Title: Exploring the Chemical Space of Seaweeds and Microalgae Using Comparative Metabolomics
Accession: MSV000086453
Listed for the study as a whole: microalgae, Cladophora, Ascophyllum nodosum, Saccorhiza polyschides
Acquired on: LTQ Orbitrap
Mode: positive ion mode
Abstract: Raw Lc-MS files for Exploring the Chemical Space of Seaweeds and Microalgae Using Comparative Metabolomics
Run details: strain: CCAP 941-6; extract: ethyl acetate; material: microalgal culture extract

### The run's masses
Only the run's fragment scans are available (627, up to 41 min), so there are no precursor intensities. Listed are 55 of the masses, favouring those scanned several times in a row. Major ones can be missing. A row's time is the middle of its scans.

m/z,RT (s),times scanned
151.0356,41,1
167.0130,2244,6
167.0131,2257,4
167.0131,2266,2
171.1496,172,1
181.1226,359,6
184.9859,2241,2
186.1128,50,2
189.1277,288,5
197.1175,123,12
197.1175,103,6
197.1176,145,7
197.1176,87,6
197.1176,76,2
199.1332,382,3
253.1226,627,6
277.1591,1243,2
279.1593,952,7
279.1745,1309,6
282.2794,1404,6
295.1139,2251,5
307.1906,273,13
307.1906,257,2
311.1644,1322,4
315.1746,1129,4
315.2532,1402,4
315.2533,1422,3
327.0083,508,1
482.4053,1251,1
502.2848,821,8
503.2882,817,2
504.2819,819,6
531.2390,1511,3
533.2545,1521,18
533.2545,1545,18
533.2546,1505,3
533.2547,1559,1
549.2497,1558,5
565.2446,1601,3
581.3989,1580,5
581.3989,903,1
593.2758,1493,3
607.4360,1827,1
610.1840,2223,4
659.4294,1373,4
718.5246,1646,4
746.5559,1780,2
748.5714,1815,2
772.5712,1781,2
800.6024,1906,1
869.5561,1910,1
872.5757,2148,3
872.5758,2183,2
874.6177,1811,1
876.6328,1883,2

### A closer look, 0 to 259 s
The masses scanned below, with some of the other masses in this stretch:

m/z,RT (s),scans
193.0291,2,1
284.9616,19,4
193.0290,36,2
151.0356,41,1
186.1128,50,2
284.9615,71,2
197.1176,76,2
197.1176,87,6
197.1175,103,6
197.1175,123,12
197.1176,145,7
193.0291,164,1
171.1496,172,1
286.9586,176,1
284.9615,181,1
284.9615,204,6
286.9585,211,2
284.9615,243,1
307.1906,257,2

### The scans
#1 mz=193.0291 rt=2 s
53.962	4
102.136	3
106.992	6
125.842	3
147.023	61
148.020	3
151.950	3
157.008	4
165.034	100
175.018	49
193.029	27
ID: Mass differences fit H2O to 175.018, CO to 165.034, CH2O2 to 147.023.

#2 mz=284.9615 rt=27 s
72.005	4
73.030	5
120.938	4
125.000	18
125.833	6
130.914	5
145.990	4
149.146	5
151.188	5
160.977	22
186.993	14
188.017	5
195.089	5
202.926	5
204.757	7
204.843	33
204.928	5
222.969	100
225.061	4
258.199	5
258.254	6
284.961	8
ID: The ion is C6H13Cl3O4P+. This scan alone may not settle the call.

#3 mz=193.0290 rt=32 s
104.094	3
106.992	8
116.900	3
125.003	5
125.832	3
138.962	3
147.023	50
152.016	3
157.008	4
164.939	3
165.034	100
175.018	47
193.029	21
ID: Mass differences fit H2O to 175.018, CO to 165.034, CH2O2 to 147.023.

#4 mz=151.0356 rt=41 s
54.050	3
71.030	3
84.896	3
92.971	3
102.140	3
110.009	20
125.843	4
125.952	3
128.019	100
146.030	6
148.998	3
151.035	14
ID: Likely magnesium adduct ion: MgC5H7N2O2+.

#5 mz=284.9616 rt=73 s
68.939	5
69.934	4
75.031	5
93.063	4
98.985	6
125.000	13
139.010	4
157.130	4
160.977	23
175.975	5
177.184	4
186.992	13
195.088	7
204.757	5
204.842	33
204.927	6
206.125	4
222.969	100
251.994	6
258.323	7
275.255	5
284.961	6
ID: The ion is C6H13Cl3O4P+. This scan alone may not settle the call.

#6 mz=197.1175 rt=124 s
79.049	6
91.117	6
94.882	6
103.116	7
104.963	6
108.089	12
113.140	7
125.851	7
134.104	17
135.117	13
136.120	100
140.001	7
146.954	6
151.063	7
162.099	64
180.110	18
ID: The ion is C11H17O3+. This scan alone may not settle the call. Some main peaks are unassigned, so the spectrum may be mixed.

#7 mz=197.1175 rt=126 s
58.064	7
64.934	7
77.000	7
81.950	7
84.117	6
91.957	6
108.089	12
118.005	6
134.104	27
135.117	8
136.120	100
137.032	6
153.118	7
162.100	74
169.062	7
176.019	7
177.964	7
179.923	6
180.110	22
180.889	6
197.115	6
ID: The ion is C11H17O3+. This scan alone may not settle the call. Some main peaks are unassigned, so the spectrum may be mixed.

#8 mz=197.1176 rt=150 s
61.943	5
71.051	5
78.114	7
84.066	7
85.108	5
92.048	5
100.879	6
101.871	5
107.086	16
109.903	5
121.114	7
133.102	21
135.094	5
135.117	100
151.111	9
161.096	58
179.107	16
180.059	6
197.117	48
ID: [M+H]+ of C11H16O3, probably Loliolide, CC1(C)CC(O)CC2(C)OC(=O)C=C12.
Possible structures for C11H16O3 [M+H]+ (probability): Loliolide, CC1(C)CC(O)CC2(C)OC(=O)C=C12 (0.78); 8-hydroxy-5,5-dimethyl-4-oxatricyclo[5.2.1.02,6]decan-3-one, CC1(C)OC(=O)C2C3CC(O)C(C3)C21 (0.03); not listed (0.19)
Peak assignments: 197.117 C11H17O3+ (precursor); 179.107 C11H15O2+ (loss of H2O); 161.096 C11H13O+ (loss of 2 H2O); 151.111 C10H15O+ (loss of CH2O2); 135.117 C10H15+ (loss of CH2O3); 133.102 C10H13+ (loss of CH2O2 + H2O); 107.086 C8H11+ (loss of C3H6O3)

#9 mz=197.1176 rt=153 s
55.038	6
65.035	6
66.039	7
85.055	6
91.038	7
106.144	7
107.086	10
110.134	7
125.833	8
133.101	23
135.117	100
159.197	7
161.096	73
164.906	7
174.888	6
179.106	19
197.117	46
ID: [M+H]+ of C11H16O3, probably Loliolide, CC1(C)CC(O)CC2(C)OC(=O)C=C12.
Possible structures for C11H16O3 [M+H]+ (probability): Loliolide, CC1(C)CC(O)CC2(C)OC(=O)C=C12 (0.77); 8-hydroxy-5,5-dimethyl-4-oxatricyclo[5.2.1.02,6]decan-3-one, CC1(C)OC(=O)C2C3CC(O)C(C3)C21 (0.03); not listed (0.20)
Peak assignments: 197.117 C11H17O3+ (precursor); 179.106 C11H15O2+ (loss of H2O); 161.096 C11H13O+ (loss of 2 H2O); 135.117 C10H15+ (loss of CH2O3); 133.101 C10H13+ (loss of CH2O2 + H2O); 107.086 C8H11+ (loss of C3H6O3); 91.038 C3H7O3+ (loss of C8H10)

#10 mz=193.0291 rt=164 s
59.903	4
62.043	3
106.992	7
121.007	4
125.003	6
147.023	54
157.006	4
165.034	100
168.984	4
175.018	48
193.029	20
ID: Mass differences fit H2O to 175.018, CO to 165.034, CH2O2 to 147.023.

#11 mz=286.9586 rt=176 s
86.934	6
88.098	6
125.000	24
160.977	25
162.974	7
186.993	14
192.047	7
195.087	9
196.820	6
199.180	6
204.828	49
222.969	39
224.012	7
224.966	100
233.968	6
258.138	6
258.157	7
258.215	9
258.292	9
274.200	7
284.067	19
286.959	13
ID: Likely inorganic or metal-containing ion.

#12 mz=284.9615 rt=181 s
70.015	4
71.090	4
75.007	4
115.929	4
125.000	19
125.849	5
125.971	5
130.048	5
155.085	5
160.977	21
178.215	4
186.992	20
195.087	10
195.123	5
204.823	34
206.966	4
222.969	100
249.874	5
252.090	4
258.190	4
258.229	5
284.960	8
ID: The ion is C6H13Cl3O4P+. This scan alone may not settle the call.

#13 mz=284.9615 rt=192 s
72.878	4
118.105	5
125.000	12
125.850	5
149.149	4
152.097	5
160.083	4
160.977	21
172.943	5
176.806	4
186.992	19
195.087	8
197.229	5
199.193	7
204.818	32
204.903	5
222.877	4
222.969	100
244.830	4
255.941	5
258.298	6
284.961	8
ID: Tentatively Tris(2-chloroethyl) phosphate, O=P(OCCCl)(OCCCl)OCCCl (C6H12Cl3O4P, [M+H]+).
Possible structures for C6H12Cl3O4P [M+H]+ (probability): Tris(2-chloroethyl) phosphate, O=P(OCCCl)(OCCCl)OCCCl (0.58); not listed (0.42)

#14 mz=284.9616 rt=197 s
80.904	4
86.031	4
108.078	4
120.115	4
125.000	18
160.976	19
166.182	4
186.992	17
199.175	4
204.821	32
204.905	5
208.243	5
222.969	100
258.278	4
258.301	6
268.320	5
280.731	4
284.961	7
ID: [M+H]+ of C6H12Cl3O4P, probably Tris(2-chloroethyl) phosphate, O=P(OCCCl)(OCCCl)OCCCl. This scan alone may not settle the call.
Possible structures for C6H12Cl3O4P [M+H]+ (probability): Tris(2-chloroethyl) phosphate, O=P(OCCCl)(OCCCl)OCCCl (0.84); not listed (0.16)

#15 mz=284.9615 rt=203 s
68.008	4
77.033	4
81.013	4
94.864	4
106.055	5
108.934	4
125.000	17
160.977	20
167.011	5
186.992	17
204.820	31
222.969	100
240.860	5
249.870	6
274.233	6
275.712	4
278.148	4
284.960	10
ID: Likely Tris(2-chloroethyl) phosphate, O=P(OCCCl)(OCCCl)OCCCl or a close isomer (C6H12Cl3O4P, [M+H]+).
Possible structures for C6H12Cl3O4P [M+H]+ (probability): Tris(2-chloroethyl) phosphate, O=P(OCCCl)(OCCCl)OCCCl (0.45); not listed (0.55)

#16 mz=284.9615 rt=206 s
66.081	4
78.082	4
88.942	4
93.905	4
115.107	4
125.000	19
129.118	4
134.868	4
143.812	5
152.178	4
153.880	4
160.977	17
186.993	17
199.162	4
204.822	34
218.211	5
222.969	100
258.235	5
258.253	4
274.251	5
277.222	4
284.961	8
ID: The ion is C6H13Cl3O4P+. This scan alone may not settle the call.

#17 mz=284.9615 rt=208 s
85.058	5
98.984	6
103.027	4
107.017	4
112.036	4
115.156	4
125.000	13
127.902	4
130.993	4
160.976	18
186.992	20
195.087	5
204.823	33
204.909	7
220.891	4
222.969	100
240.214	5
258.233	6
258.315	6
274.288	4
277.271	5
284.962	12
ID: [M+H]+ of C6H12Cl3O4P, probably Tris(2-chloroethyl) phosphate, O=P(OCCCl)(OCCCl)OCCCl. This scan alone may not settle the call.
Possible structures for C6H12Cl3O4P [M+H]+ (probability): Tris(2-chloroethyl) phosphate, O=P(OCCCl)(OCCCl)OCCCl (0.84); not listed (0.16)

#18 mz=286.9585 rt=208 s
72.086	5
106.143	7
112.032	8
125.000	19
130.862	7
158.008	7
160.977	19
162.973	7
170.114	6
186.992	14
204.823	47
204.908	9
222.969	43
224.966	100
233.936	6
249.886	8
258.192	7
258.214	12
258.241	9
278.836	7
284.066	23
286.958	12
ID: Likely inorganic or metal-containing ion.

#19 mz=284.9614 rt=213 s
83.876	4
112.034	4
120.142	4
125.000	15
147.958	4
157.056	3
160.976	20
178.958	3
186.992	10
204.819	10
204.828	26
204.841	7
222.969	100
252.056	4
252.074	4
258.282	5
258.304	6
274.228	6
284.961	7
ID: [M+H]+ of C6H12Cl3O4P, probably Tris(2-chloroethyl) phosphate, O=P(OCCCl)(OCCCl)OCCCl. This scan alone may not settle the call.
Possible structures for C6H12Cl3O4P [M+H]+ (probability): Tris(2-chloroethyl) phosphate, O=P(OCCCl)(OCCCl)OCCCl (0.87); not listed (0.13)

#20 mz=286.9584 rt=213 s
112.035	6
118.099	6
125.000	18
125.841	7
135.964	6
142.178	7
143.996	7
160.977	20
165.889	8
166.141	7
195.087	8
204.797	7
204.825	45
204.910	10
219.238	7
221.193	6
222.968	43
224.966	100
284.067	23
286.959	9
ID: Likely inorganic or metal-containing ion.

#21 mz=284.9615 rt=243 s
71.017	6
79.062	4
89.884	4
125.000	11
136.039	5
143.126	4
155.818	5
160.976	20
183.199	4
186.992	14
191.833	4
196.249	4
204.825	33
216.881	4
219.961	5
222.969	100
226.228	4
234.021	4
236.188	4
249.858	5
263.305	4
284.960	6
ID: [M+H]+ of C6H12Cl3O4P, probably Tris(2-chloroethyl) phosphate, O=P(OCCCl)(OCCCl)OCCCl. This scan alone may not settle the call.
Possible structures for C6H12Cl3O4P [M+H]+ (probability): Tris(2-chloroethyl) phosphate, O=P(OCCCl)(OCCCl)OCCCl (0.87); not listed (0.13)

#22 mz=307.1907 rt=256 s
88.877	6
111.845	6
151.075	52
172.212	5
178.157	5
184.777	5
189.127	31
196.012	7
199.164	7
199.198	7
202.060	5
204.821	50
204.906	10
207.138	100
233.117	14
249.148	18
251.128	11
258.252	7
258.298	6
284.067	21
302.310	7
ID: Ion formula probably C18H27O4+.
Peak assignments: 251.128 C14H19O4+ (loss of C4H8); 249.148 C15H21O3+ (loss of C3H6O); 233.117 C14H17O3+ (loss of C4H10O); 207.138 C13H19O2+ (loss of C5H8O2); 189.127 C13H17O+ (loss of C5H10O3); 151.075 C9H11O2+ (loss of C9H16O2)

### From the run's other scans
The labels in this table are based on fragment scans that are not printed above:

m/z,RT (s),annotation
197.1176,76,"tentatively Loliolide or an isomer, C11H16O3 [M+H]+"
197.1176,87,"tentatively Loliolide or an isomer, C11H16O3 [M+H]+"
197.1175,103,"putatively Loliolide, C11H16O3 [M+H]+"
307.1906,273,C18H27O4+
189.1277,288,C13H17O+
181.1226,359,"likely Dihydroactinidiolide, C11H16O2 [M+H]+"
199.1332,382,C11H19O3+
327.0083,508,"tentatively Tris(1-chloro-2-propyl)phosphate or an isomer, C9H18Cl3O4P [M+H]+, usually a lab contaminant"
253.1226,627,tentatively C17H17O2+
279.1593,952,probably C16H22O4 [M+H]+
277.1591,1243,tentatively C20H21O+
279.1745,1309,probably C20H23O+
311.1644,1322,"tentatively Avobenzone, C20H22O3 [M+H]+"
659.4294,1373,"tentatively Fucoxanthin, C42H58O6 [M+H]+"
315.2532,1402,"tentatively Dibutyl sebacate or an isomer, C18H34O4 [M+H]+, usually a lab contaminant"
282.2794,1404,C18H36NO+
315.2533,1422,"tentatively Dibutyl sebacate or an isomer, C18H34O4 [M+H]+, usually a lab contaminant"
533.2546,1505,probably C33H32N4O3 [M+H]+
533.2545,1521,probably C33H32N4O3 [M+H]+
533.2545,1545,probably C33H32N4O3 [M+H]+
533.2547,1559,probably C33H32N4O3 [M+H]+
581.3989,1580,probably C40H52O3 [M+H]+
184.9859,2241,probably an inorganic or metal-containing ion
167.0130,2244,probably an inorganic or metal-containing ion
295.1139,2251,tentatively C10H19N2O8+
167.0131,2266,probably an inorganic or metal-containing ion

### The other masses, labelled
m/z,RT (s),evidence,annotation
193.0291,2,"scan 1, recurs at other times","unassigned (perhaps background, or a peak's tail)"
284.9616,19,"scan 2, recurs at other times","probably C6H13Cl3O4P+ (perhaps background, or a peak's tail)"
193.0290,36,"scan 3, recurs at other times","unassigned (perhaps background, or a peak's tail)"
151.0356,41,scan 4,probably a magnesium adduct ion
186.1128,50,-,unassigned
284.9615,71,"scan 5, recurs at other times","probably C6H13Cl3O4P+ (perhaps background, or a peak's tail)"
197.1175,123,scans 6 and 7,probably C11H17O3+ (the spectrum may be mixed)
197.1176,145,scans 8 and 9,"likely Loliolide, C11H16O3 [M+H]+"
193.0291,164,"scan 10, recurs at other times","unassigned (perhaps background, or a peak's tail)"
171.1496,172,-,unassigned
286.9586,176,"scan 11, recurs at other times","probably an inorganic or metal-containing ion (perhaps background, or a peak's tail)"
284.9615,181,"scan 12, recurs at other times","probably C6H13Cl3O4P+ (perhaps background, or a peak's tail)"
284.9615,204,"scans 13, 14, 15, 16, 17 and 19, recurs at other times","likely Tris(2-chloroethyl) phosphate, C6H12Cl3O4P [M+H]+, usually a lab contaminant (perhaps background, or a peak's tail)"
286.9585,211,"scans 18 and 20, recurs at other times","probably an inorganic or metal-containing ion (perhaps background, or a peak's tail)"
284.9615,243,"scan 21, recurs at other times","likely Tris(2-chloroethyl) phosphate, C6H12Cl3O4P [M+H]+, usually a lab contaminant (perhaps background, or a peak's tail)"
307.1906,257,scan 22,tentatively C18H27O4+
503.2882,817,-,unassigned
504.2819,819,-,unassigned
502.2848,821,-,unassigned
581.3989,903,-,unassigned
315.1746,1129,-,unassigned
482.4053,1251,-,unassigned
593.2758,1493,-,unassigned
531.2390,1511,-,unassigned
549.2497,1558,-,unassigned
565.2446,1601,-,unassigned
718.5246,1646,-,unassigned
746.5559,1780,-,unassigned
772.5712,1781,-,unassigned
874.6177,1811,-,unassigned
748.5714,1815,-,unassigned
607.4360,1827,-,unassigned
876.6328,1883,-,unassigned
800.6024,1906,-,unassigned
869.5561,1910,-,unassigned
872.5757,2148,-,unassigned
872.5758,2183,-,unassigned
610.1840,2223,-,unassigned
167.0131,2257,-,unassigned